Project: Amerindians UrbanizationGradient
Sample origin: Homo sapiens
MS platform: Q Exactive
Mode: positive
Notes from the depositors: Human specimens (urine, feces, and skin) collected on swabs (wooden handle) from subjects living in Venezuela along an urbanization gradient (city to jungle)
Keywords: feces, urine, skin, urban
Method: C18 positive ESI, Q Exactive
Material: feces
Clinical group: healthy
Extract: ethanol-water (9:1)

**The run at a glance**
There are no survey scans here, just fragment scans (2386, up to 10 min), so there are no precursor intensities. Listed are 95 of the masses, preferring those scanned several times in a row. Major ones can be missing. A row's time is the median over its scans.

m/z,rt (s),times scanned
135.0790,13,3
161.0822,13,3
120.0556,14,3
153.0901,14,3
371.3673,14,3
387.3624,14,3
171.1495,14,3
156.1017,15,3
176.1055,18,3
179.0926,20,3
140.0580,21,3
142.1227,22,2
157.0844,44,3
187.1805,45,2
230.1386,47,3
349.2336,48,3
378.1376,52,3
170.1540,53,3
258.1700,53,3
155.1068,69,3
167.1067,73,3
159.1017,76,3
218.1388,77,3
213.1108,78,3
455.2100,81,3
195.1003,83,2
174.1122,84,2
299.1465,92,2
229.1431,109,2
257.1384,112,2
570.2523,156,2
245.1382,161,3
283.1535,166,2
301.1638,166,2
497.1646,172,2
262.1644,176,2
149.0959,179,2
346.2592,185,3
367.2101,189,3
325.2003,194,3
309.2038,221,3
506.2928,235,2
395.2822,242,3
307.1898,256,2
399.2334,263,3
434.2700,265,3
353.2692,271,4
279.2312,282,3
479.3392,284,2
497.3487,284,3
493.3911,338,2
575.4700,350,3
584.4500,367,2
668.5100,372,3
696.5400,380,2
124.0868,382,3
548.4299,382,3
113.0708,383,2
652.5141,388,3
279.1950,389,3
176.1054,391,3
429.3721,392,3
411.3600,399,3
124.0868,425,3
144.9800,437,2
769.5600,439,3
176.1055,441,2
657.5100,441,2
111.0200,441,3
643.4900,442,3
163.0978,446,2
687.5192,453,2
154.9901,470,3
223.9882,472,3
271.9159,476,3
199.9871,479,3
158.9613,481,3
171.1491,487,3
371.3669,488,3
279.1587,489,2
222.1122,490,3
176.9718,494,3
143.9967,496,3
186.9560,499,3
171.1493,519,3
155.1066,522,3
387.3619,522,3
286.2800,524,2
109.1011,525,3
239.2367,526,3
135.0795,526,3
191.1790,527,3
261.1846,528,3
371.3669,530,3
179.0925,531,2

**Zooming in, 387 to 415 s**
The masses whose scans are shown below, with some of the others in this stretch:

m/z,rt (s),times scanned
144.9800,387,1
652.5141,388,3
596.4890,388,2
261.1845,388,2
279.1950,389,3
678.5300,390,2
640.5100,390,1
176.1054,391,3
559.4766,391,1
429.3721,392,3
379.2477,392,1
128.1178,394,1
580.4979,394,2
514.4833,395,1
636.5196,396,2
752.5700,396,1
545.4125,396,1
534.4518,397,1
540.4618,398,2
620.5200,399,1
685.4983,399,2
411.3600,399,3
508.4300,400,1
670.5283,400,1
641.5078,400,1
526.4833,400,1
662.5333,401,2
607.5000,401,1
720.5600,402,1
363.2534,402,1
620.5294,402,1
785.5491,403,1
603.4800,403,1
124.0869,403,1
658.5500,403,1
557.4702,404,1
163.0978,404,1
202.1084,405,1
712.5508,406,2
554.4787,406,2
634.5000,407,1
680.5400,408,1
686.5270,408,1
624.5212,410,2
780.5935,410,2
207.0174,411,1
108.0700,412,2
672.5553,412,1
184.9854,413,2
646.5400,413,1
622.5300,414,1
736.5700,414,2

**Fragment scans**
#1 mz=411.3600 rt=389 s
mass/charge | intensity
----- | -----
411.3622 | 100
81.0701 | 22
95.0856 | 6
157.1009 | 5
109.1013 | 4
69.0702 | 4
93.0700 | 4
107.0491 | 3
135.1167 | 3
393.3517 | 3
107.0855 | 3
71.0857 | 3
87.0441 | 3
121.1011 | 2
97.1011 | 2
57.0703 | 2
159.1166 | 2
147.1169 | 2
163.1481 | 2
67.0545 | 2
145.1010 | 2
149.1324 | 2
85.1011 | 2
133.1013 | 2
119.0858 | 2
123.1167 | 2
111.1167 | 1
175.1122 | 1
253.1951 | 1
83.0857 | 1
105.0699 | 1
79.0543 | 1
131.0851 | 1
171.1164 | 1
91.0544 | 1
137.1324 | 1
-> The ion is C29H47O+. Confidence 1.00. Likely class: Steroids and steroid derivatives.
Assigned peaks: 57.0703 C4H9+; 67.0545 C5H7+; 69.0702 C5H9+; 71.0857 C5H11+; 79.0543 C6H7+; 81.0701 C6H9+; 83.0857 C6H11+; 85.1011 C6H13+; 93.0700 C7H9+; 95.0856 C7H11+; 97.1011 C7H13+; 105.0699 C8H9+; 107.0491 C7H7O+; 107.0855 C8H11+; 109.1013 C8H13+; 111.1167 C8H15+; 119.0858 C9H11+; 123.1167 C9H15+; 131.0851 C10H11+; 149.1324 C11H17+; 157.1009 C12H13+; 159.1166 C12H15+; 163.1481 C12H19+; 175.1122 C12H15O+; 253.1951 C19H25+; 393.3517 C29H45+; 411.3622 C29H47O+ (precursor)

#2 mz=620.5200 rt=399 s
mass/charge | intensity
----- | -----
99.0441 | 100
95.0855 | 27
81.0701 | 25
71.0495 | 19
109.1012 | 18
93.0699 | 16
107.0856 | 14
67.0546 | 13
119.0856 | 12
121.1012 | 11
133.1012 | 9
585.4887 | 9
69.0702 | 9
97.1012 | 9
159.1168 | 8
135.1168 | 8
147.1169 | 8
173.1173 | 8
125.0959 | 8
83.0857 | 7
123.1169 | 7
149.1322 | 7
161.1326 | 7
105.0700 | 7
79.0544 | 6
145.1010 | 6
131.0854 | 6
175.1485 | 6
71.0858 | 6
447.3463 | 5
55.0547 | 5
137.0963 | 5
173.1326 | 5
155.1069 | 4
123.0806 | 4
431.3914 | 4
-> Best ion formula, uncertain: C38H70NO5+. Confidence 0.53.
Assigned peaks: 55.0547 C4H7+; 67.0546 C5H7+; 69.0702 C5H9+; 71.0495 C4H7O+; 71.0858 C5H11+; 79.0544 C6H7+; 81.0701 C6H9+; 83.0857 C6H11+; 93.0699 C7H9+; 95.0855 C7H11+; 97.1012 C7H13+; 99.0441 C5H7O2+; 105.0700 C8H9+; 107.0856 C8H11+; 109.1012 C8H13+; 119.0856 C9H11+; 123.1169 C9H15+; 131.0854 C10H11+; 137.0963 C9H13O+; 149.1322 C11H17+; 155.1069 C9H15O2+; 159.1168 C12H15+; 161.1326 C12H17+; 173.1173 C9H17O3+; 173.1326 C13H17+; 175.1485 C13H19+; 431.3914 C29H51O2+; 447.3463 C28H47O4+; 585.4887 C38H65O4+

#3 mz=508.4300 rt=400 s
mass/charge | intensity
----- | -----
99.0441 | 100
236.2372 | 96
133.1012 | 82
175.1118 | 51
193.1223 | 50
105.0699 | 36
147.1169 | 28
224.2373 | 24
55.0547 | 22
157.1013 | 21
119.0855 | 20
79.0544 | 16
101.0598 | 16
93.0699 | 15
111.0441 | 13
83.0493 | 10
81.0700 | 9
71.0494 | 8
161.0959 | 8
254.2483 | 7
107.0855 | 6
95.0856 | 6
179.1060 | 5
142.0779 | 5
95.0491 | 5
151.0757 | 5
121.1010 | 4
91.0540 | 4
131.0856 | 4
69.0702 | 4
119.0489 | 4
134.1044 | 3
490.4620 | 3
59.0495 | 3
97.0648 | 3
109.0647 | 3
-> Low-mass fragments fit 157.1013 C12H13+, 119.0855 C9H11+, 107.0855 C8H11+, 105.0699 C8H9+, 95.0856 C7H11+, 93.0699 C7H9+, 81.0700 C6H9+, 79.0544 C6H7+, 55.0547 C4H7+.

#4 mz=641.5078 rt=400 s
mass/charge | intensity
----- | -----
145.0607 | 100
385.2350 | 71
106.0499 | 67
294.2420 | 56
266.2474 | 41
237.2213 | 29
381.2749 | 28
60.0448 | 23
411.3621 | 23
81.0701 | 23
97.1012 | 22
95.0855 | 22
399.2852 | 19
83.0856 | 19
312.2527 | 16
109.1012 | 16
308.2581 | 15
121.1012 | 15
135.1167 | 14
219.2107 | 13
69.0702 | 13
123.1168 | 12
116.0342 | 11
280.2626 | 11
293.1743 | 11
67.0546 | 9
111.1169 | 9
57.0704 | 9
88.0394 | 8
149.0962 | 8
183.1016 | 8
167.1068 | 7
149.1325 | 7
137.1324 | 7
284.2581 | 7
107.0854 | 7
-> Likely formula C36H68N2O7 ([M+H]+, ion C36H69N2O7+). Confidence 0.97.
Assigned peaks: 57.0704 C4H9+; 60.0448 C2H6NO+; 67.0546 C5H7+; 69.0702 C5H9+; 81.0701 C6H9+; 83.0856 C6H11+; 88.0394 C3H6NO2+; 95.0855 C7H11+; 97.1012 C7H13+; 106.0499 C3H8NO3+; 107.0854 C8H11+; 109.1012 C8H13+; 111.1169 C8H15+; 116.0342 C4H6NO3+; 123.1168 C9H15+; 137.1324 C10H17+; 145.0607 C5H9N2O3+; 149.0962 C10H13O+; 149.1325 C11H17+; 167.1068 C10H15O2+; 183.1016 C10H15O3+; 219.2107 C16H27+; 237.2213 C16H29O+; 266.2474 C17H32NO+; 280.2626 C18H34NO+; 284.2581 C17H34NO2+; 293.1743 C17H25O4+; 294.2420 C18H32NO2+; 308.2581 C19H34NO2+; 312.2527 C18H34NO3+; 381.2749 C21H37N2O4+; 385.2350 C19H33N2O6+; 399.2852 C21H39N2O5+
Possible structures for C36H68N2O7 [M+H]+ (probability): CC(C)CCCCCCCCCCCC(=O)OC(CCCCCCCCCCC(C)C)CC(=O)NCC(=O)NC(CO)C(=O)O 10%; Topostin D (D640), CCCCCCCCCCCCCC(CC(=O)NCC(=O)NC(CO)C(=O)O)OC(=O)CCCCCCCCCCCC(C)C 8%; other 82%

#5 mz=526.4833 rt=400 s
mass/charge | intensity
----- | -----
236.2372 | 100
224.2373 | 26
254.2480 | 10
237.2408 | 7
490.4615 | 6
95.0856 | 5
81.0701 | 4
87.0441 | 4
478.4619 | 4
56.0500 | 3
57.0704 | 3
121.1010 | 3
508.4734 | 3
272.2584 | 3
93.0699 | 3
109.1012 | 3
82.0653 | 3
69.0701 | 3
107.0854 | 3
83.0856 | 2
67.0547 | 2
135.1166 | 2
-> The ion is C32H64NO4+. Confidence 0.93.
Assigned peaks: 81.0701 C6H9+; 95.0856 C7H11+; 224.2373 C15H30N+; 236.2372 C16H30N+; 254.2480 C16H32NO+; 490.4615 C32H60NO2+

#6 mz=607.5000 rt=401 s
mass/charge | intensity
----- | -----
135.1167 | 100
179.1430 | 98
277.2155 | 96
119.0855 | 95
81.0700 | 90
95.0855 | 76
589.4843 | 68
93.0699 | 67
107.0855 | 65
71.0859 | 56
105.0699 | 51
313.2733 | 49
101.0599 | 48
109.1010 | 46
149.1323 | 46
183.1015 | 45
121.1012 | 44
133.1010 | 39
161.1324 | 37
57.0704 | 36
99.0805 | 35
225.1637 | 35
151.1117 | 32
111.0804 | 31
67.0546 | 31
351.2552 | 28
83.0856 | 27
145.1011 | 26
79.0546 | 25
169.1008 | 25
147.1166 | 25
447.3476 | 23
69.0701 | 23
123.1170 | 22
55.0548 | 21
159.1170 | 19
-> Low-mass fragments fit 169.1008 C13H13+, 161.1324 C12H17+, 159.1170 C12H15+, 149.1323 C11H17+, 123.1170 C9H15+, 119.0855 C9H11+, 109.1010 C8H13+, 107.0855 C8H11+, 105.0699 C8H9+, 95.0855 C7H11+, 93.0699 C7H9+, 83.0856 C6H11+, 81.0700 C6H9+, 79.0546 C6H7+, 71.0859 C5H11+, 69.0701 C5H9+, 67.0546 C5H7+, 57.0704 C4H9+, 55.0548 C4H7+.

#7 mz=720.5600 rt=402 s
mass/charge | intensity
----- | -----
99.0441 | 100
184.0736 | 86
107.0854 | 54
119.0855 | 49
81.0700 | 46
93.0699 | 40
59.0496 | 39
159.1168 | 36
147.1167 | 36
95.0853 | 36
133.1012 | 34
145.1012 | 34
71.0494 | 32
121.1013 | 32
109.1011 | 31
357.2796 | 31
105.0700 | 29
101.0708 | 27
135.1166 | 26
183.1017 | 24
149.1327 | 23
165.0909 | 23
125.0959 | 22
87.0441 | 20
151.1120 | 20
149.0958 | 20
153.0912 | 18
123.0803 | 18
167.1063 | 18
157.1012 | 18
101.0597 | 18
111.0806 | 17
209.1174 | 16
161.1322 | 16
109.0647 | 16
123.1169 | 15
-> Low-mass fragments fit 161.1322 C12H17+, 159.1168 C12H15+, 157.1012 C12H13+, 149.1327 C11H17+, 123.1169 C9H15+, 119.0855 C9H11+, 109.1011 C8H13+, 107.0854 C8H11+, 105.0700 C8H9+, 101.0708 C4H9N2O+, 95.0853 C7H11+, 93.0699 C7H9+, 87.0441 C4H7O2+, 81.0700 C6H9+, 59.0496 C3H7O+.

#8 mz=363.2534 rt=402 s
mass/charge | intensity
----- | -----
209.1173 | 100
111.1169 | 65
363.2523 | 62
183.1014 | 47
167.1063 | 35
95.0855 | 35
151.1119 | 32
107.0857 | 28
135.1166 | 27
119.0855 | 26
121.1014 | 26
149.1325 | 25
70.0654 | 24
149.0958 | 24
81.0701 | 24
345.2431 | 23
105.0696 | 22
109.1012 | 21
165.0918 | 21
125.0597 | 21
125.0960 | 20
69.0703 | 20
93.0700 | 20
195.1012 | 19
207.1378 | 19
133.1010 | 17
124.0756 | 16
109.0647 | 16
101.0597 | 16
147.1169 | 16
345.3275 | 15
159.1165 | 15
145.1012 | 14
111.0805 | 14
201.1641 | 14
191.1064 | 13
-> The ion is best explained as C22H35O4+.
Assigned peaks: 69.0703 C5H9+; 81.0701 C6H9+; 93.0700 C7H9+; 95.0855 C7H11+; 101.0597 C5H9O2+; 105.0696 C8H9+; 107.0857 C8H11+; 109.0647 C7H9O+; 109.1012 C8H13+; 111.0805 C7H11O+; 111.1169 C8H15+; 119.0855 C9H11+; 125.0597 C7H9O2+; 149.0958 C10H13O+; 149.1325 C11H17+; 151.1119 C10H15O+; 159.1165 C12H15+; 165.0918 C10H13O2+; 167.1063 C10H15O2+; 183.1014 C10H15O3+; 191.1064 C12H15O2+; 195.1012 C11H15O3+; 201.1641 C15H21+; 207.1378 C13H19O2+; 209.1173 C12H17O3+; 345.2431 C22H33O3+; 363.2523 C22H35O4+ (precursor)

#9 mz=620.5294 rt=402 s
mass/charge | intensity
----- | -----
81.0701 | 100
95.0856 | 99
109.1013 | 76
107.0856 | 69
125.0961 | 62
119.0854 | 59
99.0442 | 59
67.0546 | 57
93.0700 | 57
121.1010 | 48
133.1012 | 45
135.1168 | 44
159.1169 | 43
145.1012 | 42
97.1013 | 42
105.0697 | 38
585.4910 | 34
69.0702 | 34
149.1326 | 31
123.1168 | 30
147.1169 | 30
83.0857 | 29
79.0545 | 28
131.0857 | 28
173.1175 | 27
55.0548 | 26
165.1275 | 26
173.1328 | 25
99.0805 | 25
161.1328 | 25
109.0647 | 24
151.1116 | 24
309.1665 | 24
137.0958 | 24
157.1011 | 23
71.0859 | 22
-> Best ion formula, uncertain: C38H70NO5+. Confidence 0.53.
Assigned peaks: 55.0548 C4H7+; 67.0546 C5H7+; 69.0702 C5H9+; 71.0859 C5H11+; 79.0545 C6H7+; 81.0701 C6H9+; 83.0857 C6H11+; 93.0700 C7H9+; 95.0856 C7H11+; 97.1013 C7H13+; 99.0442 C5H7O2+; 99.0805 C6H11O+; 105.0697 C8H9+; 107.0856 C8H11+; 109.0647 C7H9O+; 109.1013 C8H13+; 119.0854 C9H11+; 123.1168 C9H15+; 131.0857 C10H11+; 137.0958 C9H13O+; 149.1326 C11H17+; 151.1116 C10H15O+; 157.1011 C12H13+; 159.1169 C12H15+; 161.1328 C12H17+; 165.1275 C11H17O+; 173.1175 C9H17O3+; 173.1328 C13H17+; 585.4910 C38H65O4+

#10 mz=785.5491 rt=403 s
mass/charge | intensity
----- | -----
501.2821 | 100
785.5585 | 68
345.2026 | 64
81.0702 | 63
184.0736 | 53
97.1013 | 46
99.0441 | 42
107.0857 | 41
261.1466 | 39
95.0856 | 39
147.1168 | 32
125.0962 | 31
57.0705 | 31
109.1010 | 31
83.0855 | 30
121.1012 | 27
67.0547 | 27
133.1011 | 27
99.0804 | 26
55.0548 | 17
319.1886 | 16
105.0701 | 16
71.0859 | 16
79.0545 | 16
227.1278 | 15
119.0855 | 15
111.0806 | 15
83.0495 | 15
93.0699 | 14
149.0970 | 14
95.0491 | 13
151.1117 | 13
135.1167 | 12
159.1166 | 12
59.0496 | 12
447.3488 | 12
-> Low-mass fragments fit 159.1166 C12H15+, 149.0970 C10H13O+, 119.0855 C9H11+, 109.1010 C8H13+, 107.0857 C8H11+, 105.0701 C8H9+, 97.1013 C7H13+, 95.0856 C7H11+, 93.0699 C7H9+, 83.0855 C6H11+, 83.0495 C5H7O+, 81.0702 C6H9+, 79.0545 C6H7+, 71.0859 C5H11+, 67.0547 C5H7+, 59.0496 C3H7O+, 57.0705 C4H9+, 55.0548 C4H7+.

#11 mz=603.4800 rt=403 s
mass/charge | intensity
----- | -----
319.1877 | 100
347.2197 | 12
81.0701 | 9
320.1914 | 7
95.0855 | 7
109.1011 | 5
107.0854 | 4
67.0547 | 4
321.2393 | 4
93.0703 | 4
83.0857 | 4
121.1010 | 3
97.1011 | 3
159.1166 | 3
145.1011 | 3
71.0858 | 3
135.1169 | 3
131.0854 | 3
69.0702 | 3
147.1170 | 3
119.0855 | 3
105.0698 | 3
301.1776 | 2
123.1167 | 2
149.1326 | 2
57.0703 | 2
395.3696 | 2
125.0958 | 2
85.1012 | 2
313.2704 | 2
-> Low-mass fragments fit 95.0855 C7H11+, 81.0701 C6H9+.

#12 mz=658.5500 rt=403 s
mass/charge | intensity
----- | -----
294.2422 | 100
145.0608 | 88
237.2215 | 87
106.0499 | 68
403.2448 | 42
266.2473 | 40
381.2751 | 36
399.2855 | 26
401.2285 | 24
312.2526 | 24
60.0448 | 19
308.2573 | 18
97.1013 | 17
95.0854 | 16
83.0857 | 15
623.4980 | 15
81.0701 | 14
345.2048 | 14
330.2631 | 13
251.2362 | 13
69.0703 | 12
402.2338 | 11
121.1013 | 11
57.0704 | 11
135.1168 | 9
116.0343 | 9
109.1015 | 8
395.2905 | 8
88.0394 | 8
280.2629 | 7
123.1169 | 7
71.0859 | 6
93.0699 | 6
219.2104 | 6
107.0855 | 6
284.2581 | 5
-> Low-mass fragments fit 123.1169 C9H15+, 116.0343 C4H6NO3+, 109.1015 C8H13+, 107.0855 C8H11+, 106.0499 C3H8NO3+, 97.1013 C7H13+, 95.0854 C7H11+, 93.0699 C7H9+, 88.0394 C3H6NO2+, 83.0857 C6H11+, 81.0701 C6H9+, 71.0859 C5H11+, 69.0703 C5H9+, 60.0448 C2H6NO+, 57.0704 C4H9+.

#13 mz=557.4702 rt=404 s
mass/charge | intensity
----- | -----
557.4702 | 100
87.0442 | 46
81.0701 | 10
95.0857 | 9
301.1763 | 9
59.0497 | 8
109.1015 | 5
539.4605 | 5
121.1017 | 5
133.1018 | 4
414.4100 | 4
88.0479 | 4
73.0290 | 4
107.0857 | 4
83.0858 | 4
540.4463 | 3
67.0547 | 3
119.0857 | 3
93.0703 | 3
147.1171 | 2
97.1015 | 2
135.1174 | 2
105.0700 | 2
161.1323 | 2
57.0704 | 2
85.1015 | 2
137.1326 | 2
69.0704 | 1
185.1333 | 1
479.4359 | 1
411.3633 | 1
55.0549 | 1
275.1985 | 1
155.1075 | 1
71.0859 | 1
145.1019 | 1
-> Losses from the precursor: H2O to 539.4605. Formula candidates: C35H61N2O3+ 0.58; C32H65N2O3S+ 0.35. If right, neutral C35H60N2O3, [M+H]+. Assuming C35H61N2O3+: assigned ions: 539.4605 C35H59N2O2+, 414.4100 C29H52N+, 119.0857 C9H11+, 109.1015 C8H13+, 107.0857 C8H11+, 95.0857 C7H11+, 93.0703 C7H9+, 87.0442 C4H7O2+, 83.0858 C6H11+, 81.0701 C6H9+, 73.0290 C3H5O2+, 67.0547 C5H7+, 59.0497 C3H7O+.

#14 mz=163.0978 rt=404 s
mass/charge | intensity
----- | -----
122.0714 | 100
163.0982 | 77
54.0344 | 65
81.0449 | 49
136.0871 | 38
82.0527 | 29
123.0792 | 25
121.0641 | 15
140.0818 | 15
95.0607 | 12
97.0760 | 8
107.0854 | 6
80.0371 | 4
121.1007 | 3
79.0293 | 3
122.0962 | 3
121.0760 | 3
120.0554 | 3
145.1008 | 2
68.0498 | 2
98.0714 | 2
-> The ion is C8H11N4+. Confidence 1.00.
Assigned peaks: 54.0344 C3H4N+; 81.0449 C4H5N2+; 95.0607 C5H7N2+; 97.0760 C5H9N2+; 121.0641 C6H7N3+•; 122.0714 C6H8N3+; 136.0871 C7H10N3+; 163.0982 C8H11N4+ (precursor)

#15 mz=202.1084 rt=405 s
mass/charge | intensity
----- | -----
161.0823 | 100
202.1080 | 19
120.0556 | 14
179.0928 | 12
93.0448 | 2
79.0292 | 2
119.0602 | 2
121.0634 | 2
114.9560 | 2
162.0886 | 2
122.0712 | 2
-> The ion is C10H12N5+. Confidence 1.00.
Assigned peaks: 120.0556 C6H6N3+; 161.0823 C8H9N4+; 202.1080 C10H12N5+ (precursor)

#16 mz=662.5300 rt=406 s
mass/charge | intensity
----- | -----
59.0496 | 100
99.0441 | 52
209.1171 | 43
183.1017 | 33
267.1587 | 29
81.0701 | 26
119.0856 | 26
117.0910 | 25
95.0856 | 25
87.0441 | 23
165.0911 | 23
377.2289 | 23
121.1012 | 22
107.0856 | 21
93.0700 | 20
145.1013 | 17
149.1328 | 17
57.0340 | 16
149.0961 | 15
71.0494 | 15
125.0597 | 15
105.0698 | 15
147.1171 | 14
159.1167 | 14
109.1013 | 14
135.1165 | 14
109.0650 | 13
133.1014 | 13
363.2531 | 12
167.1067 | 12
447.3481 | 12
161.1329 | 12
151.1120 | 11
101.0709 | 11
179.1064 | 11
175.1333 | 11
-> Low-mass fragments fit 161.1329 C12H17+, 159.1167 C12H15+, 149.1328 C11H17+, 119.0856 C9H11+, 109.1013 C8H13+, 107.0856 C8H11+, 105.0698 C8H9+, 101.0709 C4H9N2O+, 95.0856 C7H11+, 93.0700 C7H9+, 87.0441 C4H7O2+, 81.0701 C6H9+, 59.0496 C3H7O+, 57.0340 C3H5O+.

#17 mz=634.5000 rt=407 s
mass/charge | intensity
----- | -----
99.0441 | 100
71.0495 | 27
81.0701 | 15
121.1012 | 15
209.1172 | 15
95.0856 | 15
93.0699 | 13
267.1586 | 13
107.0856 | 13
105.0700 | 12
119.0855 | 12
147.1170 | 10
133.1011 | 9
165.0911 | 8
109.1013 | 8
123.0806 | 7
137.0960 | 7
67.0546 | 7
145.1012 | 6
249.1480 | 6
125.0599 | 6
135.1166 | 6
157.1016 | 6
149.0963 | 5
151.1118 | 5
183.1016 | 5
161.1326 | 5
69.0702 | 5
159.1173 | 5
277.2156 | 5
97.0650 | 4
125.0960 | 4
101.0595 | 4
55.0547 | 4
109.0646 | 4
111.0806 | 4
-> Low-mass fragments fit 161.1326 C12H17+, 157.1016 C12H13+, 119.0855 C9H11+, 109.1013 C8H13+, 107.0856 C8H11+, 105.0700 C8H9+, 95.0856 C7H11+, 93.0699 C7H9+, 81.0701 C6H9+, 71.0495 C4H7O+, 67.0546 C5H7+. Formula candidates: C38H68NO6+ 0.20.

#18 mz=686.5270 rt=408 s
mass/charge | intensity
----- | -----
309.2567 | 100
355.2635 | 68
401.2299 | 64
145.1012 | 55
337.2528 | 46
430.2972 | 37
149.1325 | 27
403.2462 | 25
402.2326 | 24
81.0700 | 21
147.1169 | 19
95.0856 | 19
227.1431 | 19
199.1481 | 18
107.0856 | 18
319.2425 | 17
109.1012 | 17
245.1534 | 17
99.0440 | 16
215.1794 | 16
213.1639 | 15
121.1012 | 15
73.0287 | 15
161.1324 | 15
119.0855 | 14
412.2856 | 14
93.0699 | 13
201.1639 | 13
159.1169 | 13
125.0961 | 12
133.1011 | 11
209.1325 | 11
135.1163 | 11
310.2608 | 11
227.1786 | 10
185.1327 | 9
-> Low-mass fragments fit 161.1324 C12H17+, 159.1169 C12H15+, 149.1325 C11H17+, 119.0855 C9H11+, 109.1012 C8H13+, 107.0856 C8H11+, 95.0856 C7H11+, 93.0699 C7H9+, 81.0700 C6H9+, 73.0287 C3H5O2+.

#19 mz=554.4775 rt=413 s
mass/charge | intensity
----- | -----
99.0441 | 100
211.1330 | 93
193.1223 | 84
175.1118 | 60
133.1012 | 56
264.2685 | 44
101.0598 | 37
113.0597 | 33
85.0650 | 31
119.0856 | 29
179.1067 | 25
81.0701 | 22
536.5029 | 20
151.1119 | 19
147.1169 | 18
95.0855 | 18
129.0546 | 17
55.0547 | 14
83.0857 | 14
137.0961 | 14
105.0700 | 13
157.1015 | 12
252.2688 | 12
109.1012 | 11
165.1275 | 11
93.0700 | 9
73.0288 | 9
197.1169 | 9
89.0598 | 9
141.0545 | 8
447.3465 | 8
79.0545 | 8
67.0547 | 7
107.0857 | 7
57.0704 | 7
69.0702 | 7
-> Likely formula C33H63NO5 ([M+H]+, ion C33H64NO5+). Confidence 0.90. Likely class: Carboxylic acids and derivatives. This scan alone may not settle the call.
Assigned peaks: 55.0547 C4H7+; 57.0704 C4H9+; 67.0547 C5H7+; 69.0702 C5H9+; 73.0288 C3H5O2+; 79.0545 C6H7+; 81.0701 C6H9+; 83.0857 C6H11+; 85.0650 C5H9O+; 93.0700 C7H9+; 95.0855 C7H11+; 99.0441 C5H7O2+; 101.0598 C5H9O2+; 105.0700 C8H9+; 107.0857 C8H11+; 109.1012 C8H13+; 113.0597 C6H9O2+; 119.0856 C9H11+; 129.0546 C6H9O3+; 137.0961 C9H13O+; 141.0545 C7H9O3+; 151.1119 C10H15O+; 157.1015 C12H13+; 165.1275 C11H17O+; 175.1118 C12H15O+; 179.1067 C11H15O2+; 193.1223 C12H17O2+; 197.1169 C11H17O3+; 211.1330 C12H19O3+; 252.2688 C17H34N+; 264.2685 C18H34N+
Possible structures for C33H63NO5 [M+H]+ (probability): Topostin B-553, CCCCCCCCCCCCCC(CC(=O)NCC(=O)O)OC(=O)CCCCCCCCCCCC(C)C 12%; CC(C)CCCCCCCCCCCC(=O)OC(CCCCCCCCCCC(C)C)CC(=O)NCC(=O)O 10%; other 78%

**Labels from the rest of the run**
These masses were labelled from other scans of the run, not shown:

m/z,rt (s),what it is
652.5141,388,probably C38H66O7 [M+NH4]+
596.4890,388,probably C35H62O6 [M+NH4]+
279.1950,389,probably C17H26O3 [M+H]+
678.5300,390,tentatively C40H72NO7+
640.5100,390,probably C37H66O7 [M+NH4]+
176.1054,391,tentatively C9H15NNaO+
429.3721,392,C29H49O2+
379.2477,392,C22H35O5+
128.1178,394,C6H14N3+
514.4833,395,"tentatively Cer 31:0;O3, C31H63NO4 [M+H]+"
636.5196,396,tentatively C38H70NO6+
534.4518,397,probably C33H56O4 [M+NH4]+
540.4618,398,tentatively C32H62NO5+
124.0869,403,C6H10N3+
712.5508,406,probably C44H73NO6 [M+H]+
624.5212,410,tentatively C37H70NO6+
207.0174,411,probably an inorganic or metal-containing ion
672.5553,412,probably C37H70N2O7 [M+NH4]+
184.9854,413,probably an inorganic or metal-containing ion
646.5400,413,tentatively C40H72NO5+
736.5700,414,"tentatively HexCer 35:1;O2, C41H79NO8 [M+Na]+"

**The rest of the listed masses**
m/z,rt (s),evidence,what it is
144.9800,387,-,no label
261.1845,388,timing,probably [M+H-H2O]+ of the molecule that gives 279.1950 (C17H26O3)
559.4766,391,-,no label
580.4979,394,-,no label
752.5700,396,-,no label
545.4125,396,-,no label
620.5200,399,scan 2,tentatively C38H70NO5+
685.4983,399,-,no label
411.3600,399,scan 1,C29H47O+
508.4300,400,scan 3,no label
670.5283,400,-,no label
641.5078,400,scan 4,probably C36H68N2O7 [M+H]+
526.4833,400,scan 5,C32H64NO4+
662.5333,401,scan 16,no label
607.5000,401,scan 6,no label
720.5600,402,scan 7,no label
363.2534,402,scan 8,C22H35O4+
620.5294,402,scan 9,tentatively C38H70NO5+
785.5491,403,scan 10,no label
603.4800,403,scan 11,no label
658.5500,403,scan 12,no label
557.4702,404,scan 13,no label
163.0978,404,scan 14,C8H11N4+
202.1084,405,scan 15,C10H12N5+
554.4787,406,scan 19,probably C33H63NO5 [M+H]+
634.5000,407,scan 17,no label
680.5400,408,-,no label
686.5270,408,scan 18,no label
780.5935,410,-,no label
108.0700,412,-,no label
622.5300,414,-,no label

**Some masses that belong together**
- At 389 s, 2 masses probably come from one molecule, C17H26O3: 279.1950 [M+H]+ and 261.1845 [M+H-H2O]+.